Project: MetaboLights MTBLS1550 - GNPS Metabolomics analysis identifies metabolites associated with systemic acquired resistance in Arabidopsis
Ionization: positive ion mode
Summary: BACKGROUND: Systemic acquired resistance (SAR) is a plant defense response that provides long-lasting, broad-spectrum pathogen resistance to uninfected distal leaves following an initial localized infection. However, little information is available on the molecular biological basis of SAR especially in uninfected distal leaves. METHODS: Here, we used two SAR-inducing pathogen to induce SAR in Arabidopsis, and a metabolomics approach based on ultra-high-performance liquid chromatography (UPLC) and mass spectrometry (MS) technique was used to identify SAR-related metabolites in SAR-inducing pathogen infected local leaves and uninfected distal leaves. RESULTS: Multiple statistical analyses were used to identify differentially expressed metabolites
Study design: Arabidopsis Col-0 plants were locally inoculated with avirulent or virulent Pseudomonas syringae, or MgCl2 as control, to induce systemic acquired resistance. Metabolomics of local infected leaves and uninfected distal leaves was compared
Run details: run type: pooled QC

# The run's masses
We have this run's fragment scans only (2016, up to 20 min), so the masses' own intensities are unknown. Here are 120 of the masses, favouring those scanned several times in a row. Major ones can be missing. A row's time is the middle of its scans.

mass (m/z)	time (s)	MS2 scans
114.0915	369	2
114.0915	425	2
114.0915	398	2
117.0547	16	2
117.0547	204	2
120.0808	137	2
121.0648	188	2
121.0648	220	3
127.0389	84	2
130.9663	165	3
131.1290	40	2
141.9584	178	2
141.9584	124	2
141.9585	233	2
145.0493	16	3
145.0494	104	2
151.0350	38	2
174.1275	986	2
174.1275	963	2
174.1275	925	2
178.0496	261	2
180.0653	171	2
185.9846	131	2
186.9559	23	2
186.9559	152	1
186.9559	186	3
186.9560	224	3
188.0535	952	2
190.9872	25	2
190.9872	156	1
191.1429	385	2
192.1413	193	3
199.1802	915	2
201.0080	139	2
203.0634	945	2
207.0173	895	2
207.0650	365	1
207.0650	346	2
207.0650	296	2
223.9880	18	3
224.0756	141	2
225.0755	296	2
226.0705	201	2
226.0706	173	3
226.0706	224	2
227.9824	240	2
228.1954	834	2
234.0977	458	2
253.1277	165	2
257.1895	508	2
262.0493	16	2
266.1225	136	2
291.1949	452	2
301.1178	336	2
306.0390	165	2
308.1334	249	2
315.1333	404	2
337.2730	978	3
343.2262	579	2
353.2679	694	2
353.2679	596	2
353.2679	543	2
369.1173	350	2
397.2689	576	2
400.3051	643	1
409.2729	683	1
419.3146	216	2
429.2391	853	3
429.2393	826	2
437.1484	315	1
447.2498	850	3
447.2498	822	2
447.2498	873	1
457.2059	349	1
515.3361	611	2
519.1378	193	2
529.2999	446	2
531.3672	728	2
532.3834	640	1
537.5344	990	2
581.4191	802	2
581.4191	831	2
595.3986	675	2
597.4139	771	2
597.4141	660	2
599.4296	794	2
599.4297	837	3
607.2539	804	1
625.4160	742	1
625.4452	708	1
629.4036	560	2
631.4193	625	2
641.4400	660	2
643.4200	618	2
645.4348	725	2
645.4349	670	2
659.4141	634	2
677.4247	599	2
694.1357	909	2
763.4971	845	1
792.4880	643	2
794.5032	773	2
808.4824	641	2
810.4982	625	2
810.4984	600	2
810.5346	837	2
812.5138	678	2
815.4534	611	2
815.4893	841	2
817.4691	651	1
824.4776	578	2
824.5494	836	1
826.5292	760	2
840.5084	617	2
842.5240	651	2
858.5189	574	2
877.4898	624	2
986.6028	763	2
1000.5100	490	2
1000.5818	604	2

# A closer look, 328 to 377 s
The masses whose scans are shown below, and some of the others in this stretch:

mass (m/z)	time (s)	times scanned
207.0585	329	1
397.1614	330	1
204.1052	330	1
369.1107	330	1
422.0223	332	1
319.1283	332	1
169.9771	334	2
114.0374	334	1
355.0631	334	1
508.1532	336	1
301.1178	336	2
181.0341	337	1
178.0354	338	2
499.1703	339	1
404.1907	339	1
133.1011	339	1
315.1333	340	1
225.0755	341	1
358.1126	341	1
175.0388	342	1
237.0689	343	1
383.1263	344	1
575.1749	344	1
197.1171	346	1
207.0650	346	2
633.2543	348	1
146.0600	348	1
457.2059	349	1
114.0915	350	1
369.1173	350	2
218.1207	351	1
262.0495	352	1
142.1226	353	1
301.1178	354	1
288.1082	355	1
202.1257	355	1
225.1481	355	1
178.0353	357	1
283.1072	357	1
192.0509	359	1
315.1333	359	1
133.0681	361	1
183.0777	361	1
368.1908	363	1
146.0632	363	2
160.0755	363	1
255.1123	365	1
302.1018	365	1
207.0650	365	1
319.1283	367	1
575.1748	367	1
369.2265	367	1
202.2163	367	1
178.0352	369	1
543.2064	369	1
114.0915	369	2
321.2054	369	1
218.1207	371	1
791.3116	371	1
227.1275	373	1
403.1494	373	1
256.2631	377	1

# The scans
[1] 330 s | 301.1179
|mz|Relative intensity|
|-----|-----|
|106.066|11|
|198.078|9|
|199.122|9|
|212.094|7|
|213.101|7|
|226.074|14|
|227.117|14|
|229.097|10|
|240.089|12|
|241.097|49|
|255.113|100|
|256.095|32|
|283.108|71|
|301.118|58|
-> C16H17N2O4+; most likely C16H16N2O4 as [M+H]+. No structure assigned.
Structure candidates for C16H16N2O4 [M+H]+, most likely first:
  C=CC1=C(C)C(=CC2=NC(=O)C(CCC(=O)O)=C2C)NC1=O 0.10
  not listed 0.90
Assigned peaks:
  106.066 C7H8N+
  199.122 C13H15N2+
  226.074 C13H10N2O2+•
  229.097 C13H13N2O2+ (C3H4O2 lost)
  240.089 C14H12N2O2+•
  241.097 C14H13N2O2+ (C2H4O2 lost)
  255.113 C15H15N2O2+ (CH2O2 lost)
  283.108 C16H15N2O3+ (H2O lost)
  301.118 C16H17N2O4+ precursor

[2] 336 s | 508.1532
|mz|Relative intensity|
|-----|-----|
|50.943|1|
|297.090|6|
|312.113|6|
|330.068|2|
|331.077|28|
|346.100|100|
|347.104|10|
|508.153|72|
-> Candidate ion formulas, none certain: C26H26N3O6S+, score 0.42.

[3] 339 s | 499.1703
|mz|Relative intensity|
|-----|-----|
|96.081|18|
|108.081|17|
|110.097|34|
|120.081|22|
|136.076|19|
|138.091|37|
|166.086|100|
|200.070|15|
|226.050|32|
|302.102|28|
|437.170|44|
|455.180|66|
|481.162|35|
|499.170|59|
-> Neutral losses: H2O to 481.162. Small ions: 138.091 C8H12NO+, 136.076 C8H10NO+, 120.081 C8H10N+, 110.097 C7H12N+, 108.081 C7H10N+, 96.081 C6H10N+.

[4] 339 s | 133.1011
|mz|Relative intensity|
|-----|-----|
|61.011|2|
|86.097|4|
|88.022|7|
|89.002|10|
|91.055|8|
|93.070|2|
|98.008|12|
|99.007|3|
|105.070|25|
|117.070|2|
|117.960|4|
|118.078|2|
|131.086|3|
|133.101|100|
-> Neutral losses: C2H4 to 105.070, C3H6 to 91.055. Small ions: 131.086 C10H11+, 117.070 C9H9+, 105.070 C8H9+, 93.070 C7H9+, 91.055 C7H7+.

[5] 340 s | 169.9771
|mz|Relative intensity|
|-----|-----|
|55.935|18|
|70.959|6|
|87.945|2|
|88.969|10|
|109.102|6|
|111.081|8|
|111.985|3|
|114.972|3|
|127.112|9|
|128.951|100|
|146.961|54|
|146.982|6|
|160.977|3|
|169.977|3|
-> Reads as inorganic or metal-containing ion.

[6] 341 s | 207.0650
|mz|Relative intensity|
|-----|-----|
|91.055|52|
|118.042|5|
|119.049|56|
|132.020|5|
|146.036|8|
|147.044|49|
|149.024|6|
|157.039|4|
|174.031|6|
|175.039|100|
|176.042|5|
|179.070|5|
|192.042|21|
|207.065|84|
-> The ion is C11H11O4+. May be an in-source fragment.
Assigned peaks:
  91.055 C7H7+
  119.049 C8H7O+ (C3H4O3 lost)
  147.044 C9H7O2+ (C2H4O2 lost)
  149.024 C8H5O3+ (C3H6O lost)
  175.039 C10H7O3+ (CH4O lost)
  179.070 C10H11O3+ (CO lost)
  192.042 C10H8O4+•
  207.065 C11H11O4+ precursor

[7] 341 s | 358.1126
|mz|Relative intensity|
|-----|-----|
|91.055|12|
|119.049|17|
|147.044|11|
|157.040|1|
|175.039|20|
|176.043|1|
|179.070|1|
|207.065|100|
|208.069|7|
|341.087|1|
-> [M+NH4]+ of C15H16O9; best candidate, uncertain: Sinapoyl malate, COc1cc(C=CC(=O)OC(CC(=O)O)C(=O)O)cc(OC)c1O.
Structure candidates, most likely first:
  Sinapoyl malate, COc1cc(C=CC(=O)OC(CC(=O)O)C(=O)O)cc(OC)c1O as [M+NH4]+ 0.53
  COc1cc(C=CC(=O)OCCOCCO[N+](=O)[O-])cc(OC)c1O as [M+H]+ (in silico) 0.04
  not listed 0.43
Assigned peaks:
  91.055 C7H7+
  119.049 C8H7O+
  147.044 C9H7O2+
  175.039 C10H7O3+
  207.065 C11H11O4+

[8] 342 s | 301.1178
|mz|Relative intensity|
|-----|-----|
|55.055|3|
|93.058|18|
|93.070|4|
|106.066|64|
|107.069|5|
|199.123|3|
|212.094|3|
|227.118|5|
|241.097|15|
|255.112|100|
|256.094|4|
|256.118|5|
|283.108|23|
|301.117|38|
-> C16H17N2O4+; most likely C16H16N2O4 as [M+H]+. No structure assigned.
Structure candidates for C16H16N2O4 [M+H]+, most likely first:
  C=CC1=C(C)C(=CC2=NC(=O)C(CCC(=O)O)=C2C)NC1=O 0.05
  O=C(O)CCc1ccnc(-c2cc(CCC(=O)O)ccn2)c1 0.05
  2,3-bis(4-aminophenyl)butanedioic acid, Nc1ccc(C(C(=O)O)C(C(=O)O)c2ccc(N)cc2)cc1 0.03
  not listed 0.87
Assigned peaks:
  93.058 C6H7N+•
  106.066 C7H8N+
  227.118 C14H15N2O+ (C2H2O3 lost)
  241.097 C14H13N2O2+ (C2H4O2 lost)
  255.112 C15H15N2O2+ (CH2O2 lost)
  283.108 C16H15N2O3+ (H2O lost)
  301.117 C16H17N2O4+ precursor

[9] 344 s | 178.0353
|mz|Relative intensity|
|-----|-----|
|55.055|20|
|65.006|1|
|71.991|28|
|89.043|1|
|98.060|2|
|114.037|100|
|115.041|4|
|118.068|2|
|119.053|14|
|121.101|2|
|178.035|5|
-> sulforaphane, C6H11NOS2, [M+H]+, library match (level 2). SMILES C[S+]([O-])CCCCN=C=S.
Assigned peaks:
  55.055 C4H7+
  65.006 CH5OS+
  71.991 C2H2NS+
  89.043 C4H9S+ (C2H3NOS lost)
  98.060 C5H8NO+ (CH4S2 lost)
  114.037 C5H8NS+ from *CCCCN=C=S
  118.068 C5H12NS+ (COS lost)
  119.053 C5H11OS+ from *CCCC[S+](C)[O-]
  178.035 C6H12NOS2+ precursor

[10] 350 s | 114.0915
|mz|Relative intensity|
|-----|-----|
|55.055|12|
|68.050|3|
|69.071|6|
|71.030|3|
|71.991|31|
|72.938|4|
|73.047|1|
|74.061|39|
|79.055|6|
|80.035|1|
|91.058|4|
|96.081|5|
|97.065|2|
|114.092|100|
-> The ion is C6H12NO+.
Assigned peaks:
  55.055 C4H7+ (C2H5NO lost)
  68.050 C4H6N+ (C2H6O lost)
  69.071 C5H9+ (CH3NO lost)
  74.061 C3H8NO+ (C3H4 lost)
  79.055 C6H7+ (H2O + NH3 lost)
  96.081 C6H10N+ (H2O lost)
  97.065 C6H9O+ (NH3 lost)
  114.092 C6H12NO+ precursor

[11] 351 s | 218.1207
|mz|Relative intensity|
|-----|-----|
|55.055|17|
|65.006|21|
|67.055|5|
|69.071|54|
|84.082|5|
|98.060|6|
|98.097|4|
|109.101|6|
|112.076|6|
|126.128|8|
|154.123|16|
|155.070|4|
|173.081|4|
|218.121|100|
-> Ion formula probably C10H20NO2S+.
Assigned peaks:
  55.055 C4H7+
  65.006 CH5OS+
  67.055 C5H7+
  69.071 C5H9+
  84.082 C5H10N+
  98.060 C5H8NO+
  98.097 C6H12N+
  109.101 C8H13+
  112.076 C6H10NO+
  126.128 C8H16N+ (C2H4O2S lost)
  154.123 C9H16NO+ (CH4OS lost)
  218.121 C10H20NO2S+ precursor

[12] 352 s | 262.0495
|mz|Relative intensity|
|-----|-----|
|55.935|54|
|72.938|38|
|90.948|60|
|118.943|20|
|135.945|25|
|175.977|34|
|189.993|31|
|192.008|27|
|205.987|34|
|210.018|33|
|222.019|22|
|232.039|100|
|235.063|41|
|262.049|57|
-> Reads as inorganic or metal-containing ion.

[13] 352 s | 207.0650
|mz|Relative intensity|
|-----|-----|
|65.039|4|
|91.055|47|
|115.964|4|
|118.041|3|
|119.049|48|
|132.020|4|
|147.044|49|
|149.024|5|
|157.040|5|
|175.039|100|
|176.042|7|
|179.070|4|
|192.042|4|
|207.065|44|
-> The ion is C11H11O4+.
Assigned peaks:
  65.039 C5H5+
  91.055 C7H7+
  119.049 C8H7O+ (C3H4O3 lost)
  147.044 C9H7O2+ (C2H4O2 lost)
  149.024 C8H5O3+ (C3H6O lost)
  175.039 C10H7O3+ (CH4O lost)
  207.065 C11H11O4+ precursor

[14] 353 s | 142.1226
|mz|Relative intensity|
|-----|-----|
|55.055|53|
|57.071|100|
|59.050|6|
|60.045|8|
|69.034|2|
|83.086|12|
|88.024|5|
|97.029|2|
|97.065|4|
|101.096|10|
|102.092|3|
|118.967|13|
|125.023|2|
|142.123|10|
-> Ion formula probably C8H16NO+.
Assigned peaks:
  55.055 C4H7+ (C4H9NO lost)
  57.071 C4H9+ (C4H7NO lost)
  59.050 C3H7O+ (C5H9N lost)
  60.045 C2H6NO+ (C6H10 lost)
  83.086 C6H11+ (C2H5NO lost)
  97.065 C6H9O+ (C2H7N lost)
  101.096 C6H13O+ (C2H3N lost)
  142.123 C8H16NO+ precursor

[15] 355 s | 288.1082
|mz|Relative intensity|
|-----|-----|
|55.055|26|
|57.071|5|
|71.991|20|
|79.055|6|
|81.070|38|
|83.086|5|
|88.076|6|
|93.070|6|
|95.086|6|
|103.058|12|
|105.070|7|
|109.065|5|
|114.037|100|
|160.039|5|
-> Ion formula probably C13H22NO2S2+.
Assigned peaks:
  55.055 C4H7+
  57.071 C4H9+
  71.991 C2H2NS+
  79.055 C6H7+
  81.070 C6H9+
  83.086 C6H11+
  88.076 C4H10NO+
  93.070 C7H9+
  95.086 C7H11+
  103.058 C5H11S+
  105.070 C8H9+
  109.065 C7H9O+
  114.037 C5H8NS+

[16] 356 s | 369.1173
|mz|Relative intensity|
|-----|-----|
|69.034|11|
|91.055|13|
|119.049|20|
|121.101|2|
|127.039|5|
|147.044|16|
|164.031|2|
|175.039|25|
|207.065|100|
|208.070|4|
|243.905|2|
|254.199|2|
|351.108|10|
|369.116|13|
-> The ion is C17H21O9+.
Assigned peaks:
  69.034 C4H5O+
  91.055 C7H7+
  119.049 C8H7O+
  127.039 C6H7O3+
  147.044 C9H7O2+
  175.039 C10H7O3+
  207.065 C11H11O4+
  351.108 C17H19O8+ (H2O lost)
  369.116 C17H21O9+ precursor

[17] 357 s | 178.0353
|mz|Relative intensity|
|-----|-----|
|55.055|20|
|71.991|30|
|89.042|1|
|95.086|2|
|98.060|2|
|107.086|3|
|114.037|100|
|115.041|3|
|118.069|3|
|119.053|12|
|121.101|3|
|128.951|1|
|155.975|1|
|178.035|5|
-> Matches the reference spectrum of sulforaphane. Formula C6H11NOS2, ion [M+H]+, structure C[S+]([O-])CCCCN=C=S. Isomers are not excluded.
Assigned peaks:
  55.055 C4H7+
  71.991 C2H2NS+
  89.042 C4H9S+ (C2H3NOS lost)
  98.060 C5H8NO+ (CH4S2 lost)
  114.037 C5H8NS+ from *CCCCN=C=S
  118.069 C5H12NS+ (COS lost)
  119.053 C5H11OS+ from *CCCC[S+](C)[O-]
  178.035 C6H12NOS2+ precursor

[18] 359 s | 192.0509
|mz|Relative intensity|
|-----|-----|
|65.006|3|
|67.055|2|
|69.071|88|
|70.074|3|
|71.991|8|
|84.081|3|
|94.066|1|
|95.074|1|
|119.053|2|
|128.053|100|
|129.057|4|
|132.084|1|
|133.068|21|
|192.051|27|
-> [M+H]+ of C7H13NOS2, probably 1-isothiocyanato-5-(methylsulfinyl)pentane, C[S+]([O-])CCCCCN=C=S.
Structure candidates for C7H13NOS2 [M+H]+, most likely first:
  1-isothiocyanato-5-(methylsulfinyl)pentane, C[S+]([O-])CCCCCN=C=S 0.75
  not listed 0.25
Assigned peaks:
  69.071 C5H9+
  71.991 C2H2NS+
  128.053 C6H10NS+ from *CCCCCN=C=S
  133.068 C6H13OS+ from *CCCCC[S+](C)[O-]
  192.051 C7H14NOS2+ precursor

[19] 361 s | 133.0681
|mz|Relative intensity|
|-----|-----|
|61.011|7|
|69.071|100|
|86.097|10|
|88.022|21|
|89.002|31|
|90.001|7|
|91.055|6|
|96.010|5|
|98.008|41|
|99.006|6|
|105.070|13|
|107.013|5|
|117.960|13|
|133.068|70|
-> No annotation.

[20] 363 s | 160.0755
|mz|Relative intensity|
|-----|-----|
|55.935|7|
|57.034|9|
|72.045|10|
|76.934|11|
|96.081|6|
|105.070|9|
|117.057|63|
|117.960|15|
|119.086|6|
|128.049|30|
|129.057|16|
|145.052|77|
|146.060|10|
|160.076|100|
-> The ion is C10H10NO+.
Assigned peaks:
  57.034 C3H5O+
  72.045 C3H6NO+ (C7H4 lost)
  105.070 C8H9+ (C2HNO lost)
  117.057 C8H7N+•
  128.049 C9H6N+ (CH4O lost)
  129.057 C9H7N+•
  145.052 C9H7NO+•
  146.060 C9H8NO+ (CH2 lost)
  160.076 C10H10NO+ precursor

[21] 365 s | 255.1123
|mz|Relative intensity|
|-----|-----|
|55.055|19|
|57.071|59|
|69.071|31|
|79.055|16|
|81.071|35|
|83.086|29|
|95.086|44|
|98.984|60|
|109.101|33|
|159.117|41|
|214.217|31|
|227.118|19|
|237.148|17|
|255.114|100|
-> Ion formula probably C15H15N2O2+. The call may need more than this one scan.
Assigned peaks:
  55.055 C4H7+
  57.071 C4H9+
  69.071 C5H9+
  79.055 C6H7+
  81.071 C6H9+
  95.086 C7H11+
  159.117 C12H15+ (C3N2O2 lost)
  227.118 C14H15N2O+ (CO lost)
  255.114 C15H15N2O2+ precursor

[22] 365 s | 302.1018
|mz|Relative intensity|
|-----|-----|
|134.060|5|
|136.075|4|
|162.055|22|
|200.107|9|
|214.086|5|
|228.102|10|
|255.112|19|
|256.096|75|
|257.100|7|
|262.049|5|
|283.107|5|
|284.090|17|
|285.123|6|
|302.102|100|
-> Ion formula probably C16H16NO5+.

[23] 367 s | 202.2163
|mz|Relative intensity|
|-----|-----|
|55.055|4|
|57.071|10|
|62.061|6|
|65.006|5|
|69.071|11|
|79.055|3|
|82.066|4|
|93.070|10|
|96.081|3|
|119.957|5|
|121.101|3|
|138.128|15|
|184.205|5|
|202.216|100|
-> Ion formula probably C12H28NO+.

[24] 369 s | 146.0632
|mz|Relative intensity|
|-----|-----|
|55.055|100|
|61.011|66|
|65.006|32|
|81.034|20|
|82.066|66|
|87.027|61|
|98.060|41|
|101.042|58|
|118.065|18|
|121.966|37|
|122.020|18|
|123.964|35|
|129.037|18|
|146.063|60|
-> [M+H]+ of C6H11NOS; best candidate, uncertain: 5-methylsulfinylpentyl nitrile, C[S+]([O-])CCCCC#N.
Structure candidates for C6H11NOS [M+H]+, most likely first:
  5-methylsulfinylpentyl nitrile, C[S+]([O-])CCCCC#N 0.54
  not listed 0.46
Assigned peaks:
  55.055 C4H7+ (C2H5NOS lost)
  61.011 C2H5S+ (C4H7NO lost)
  65.006 CH5OS+ (C5H7N lost)
  81.034 C5H5O+
  82.066 C5H8N+ (CH4OS lost)
  87.027 C4H7S+ (C2H5NO lost)
  98.060 C5H8NO+ (CH4S lost)
  101.042 C5H9S+ (CH3NO lost)
  129.037 C6H9OS+ (NH3 lost)
  146.063 C6H12NOS+ precursor

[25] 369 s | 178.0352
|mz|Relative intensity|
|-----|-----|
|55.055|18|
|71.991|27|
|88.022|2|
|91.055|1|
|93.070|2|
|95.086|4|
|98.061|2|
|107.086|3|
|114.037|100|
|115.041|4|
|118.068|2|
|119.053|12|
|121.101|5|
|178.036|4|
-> Neutral formula C6H11NOS2 ([M+H]+); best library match sulforaphane, SMILES C[S+]([O-])CCCCN=C=S. No standard was run, so an isomer is possible.
Assigned peaks:
  55.055 C4H7+
  71.991 C2H2NS+
  98.061 C5H8NO+ (CH4S2 lost)
  114.037 C5H8NS+ from *CCCCN=C=S
  118.068 C5H12NS+ (COS lost)
  119.053 C5H11OS+ from *CCCC[S+](C)[O-]
  178.036 C6H12NOS2+ precursor

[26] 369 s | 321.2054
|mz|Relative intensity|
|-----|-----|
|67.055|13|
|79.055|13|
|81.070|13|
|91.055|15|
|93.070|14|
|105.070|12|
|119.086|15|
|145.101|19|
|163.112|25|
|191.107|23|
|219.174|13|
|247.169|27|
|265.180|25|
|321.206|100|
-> Small ions: 163.112 C11H15O+, 145.101 C11H13+, 119.086 C9H11+, 105.070 C8H9+, 93.070 C7H9+, 91.055 C7H7+, 81.070 C6H9+, 79.055 C6H7+.

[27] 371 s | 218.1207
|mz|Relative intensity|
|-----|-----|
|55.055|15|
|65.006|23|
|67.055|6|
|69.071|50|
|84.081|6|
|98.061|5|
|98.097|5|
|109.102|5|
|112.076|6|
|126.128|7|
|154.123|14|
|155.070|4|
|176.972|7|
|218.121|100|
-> Ion formula probably C10H20NO2S+.
Assigned peaks:
  55.055 C4H7+
  65.006 CH5OS+
  67.055 C5H7+
  69.071 C5H9+
  84.081 C5H10N+
  98.061 C5H8NO+
  98.097 C6H12N+
  109.102 C8H13+
  112.076 C6H10NO+
  126.128 C8H16N+ (C2H4O2S lost)
  154.123 C9H16NO+ (CH4OS lost)
  218.121 C10H20NO2S+ precursor

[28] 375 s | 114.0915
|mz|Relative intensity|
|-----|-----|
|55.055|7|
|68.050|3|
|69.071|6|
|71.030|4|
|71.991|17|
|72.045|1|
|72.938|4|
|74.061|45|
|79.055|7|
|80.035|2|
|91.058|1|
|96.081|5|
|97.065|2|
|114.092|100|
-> The ion is C6H12NO+.
Assigned peaks:
  55.055 C4H7+ (C2H5NO lost)
  68.050 C4H6N+ (C2H6O lost)
  69.071 C5H9+ (CH3NO lost)
  74.061 C3H8NO+ (C3H4 lost)
  79.055 C6H7+ (H2O + NH3 lost)
  96.081 C6H10N+ (H2O lost)
  97.065 C6H9O+ (NH3 lost)
  114.092 C6H12NO+ precursor

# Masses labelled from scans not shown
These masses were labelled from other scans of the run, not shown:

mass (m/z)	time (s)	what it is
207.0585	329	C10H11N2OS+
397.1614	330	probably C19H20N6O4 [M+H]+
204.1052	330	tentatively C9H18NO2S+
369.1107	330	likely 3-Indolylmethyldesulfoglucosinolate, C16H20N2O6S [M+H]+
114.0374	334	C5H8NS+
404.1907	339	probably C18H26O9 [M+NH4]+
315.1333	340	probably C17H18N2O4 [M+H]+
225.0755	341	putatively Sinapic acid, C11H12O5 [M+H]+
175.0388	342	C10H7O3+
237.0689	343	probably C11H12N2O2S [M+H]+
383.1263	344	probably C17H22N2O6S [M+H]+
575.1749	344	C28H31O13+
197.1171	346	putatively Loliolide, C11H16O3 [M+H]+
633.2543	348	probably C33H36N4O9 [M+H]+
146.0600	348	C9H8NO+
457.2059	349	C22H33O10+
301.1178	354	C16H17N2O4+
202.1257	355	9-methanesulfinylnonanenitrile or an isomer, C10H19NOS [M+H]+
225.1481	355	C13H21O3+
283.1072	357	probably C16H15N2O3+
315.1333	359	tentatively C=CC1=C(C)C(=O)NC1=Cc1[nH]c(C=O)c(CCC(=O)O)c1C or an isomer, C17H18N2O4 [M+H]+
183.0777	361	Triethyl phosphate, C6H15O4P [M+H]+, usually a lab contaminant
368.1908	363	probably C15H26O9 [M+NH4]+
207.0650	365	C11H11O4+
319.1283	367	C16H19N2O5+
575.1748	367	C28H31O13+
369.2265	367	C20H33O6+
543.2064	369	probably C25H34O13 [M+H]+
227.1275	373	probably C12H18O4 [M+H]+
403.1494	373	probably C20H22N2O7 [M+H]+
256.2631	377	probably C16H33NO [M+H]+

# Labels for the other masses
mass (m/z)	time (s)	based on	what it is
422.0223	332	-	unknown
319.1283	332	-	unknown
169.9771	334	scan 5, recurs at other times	probably an inorganic or metal-containing ion (perhaps background, or a peak's tail)
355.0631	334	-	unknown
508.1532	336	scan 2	unknown
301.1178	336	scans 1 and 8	probably C16H16N2O4 [M+H]+
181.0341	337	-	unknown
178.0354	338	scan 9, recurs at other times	putatively sulforaphane, C6H11NOS2 [M+H]+ (perhaps background, or a peak's tail)
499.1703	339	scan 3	unknown
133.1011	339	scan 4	unknown
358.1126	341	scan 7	tentatively Sinapoyl malate, C15H16O9 [M+NH4]+
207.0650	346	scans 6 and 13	C11H11O4+
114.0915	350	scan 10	C6H12NO+
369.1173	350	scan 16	C17H21O9+
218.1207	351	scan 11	tentatively C10H20NO2S+
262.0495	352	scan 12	probably an inorganic or metal-containing ion
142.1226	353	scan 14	tentatively C8H16NO+
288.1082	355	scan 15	tentatively C13H22NO2S2+
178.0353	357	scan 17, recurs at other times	putatively sulforaphane, C6H11NOS2 [M+H]+ (perhaps background, or a peak's tail)
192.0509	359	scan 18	likely 1-isothiocyanato-5-(methylsulfinyl)pentane, C7H13NOS2 [M+H]+
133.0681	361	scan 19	unknown
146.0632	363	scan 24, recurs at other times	tentatively 5-methylsulfinylpentyl nitrile, C6H11NOS [M+H]+ (perhaps background, or a peak's tail)
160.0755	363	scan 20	C10H10NO+
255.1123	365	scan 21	tentatively C15H15N2O2+
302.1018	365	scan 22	tentatively C16H16NO5+
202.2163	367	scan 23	tentatively C12H28NO+
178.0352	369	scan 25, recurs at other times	putatively sulforaphane, C6H11NOS2 [M+H]+ (perhaps background, or a peak's tail)
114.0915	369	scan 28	C6H12NO+
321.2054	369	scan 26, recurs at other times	unknown (perhaps background, or a peak's tail)
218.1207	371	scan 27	tentatively C10H20NO2S+
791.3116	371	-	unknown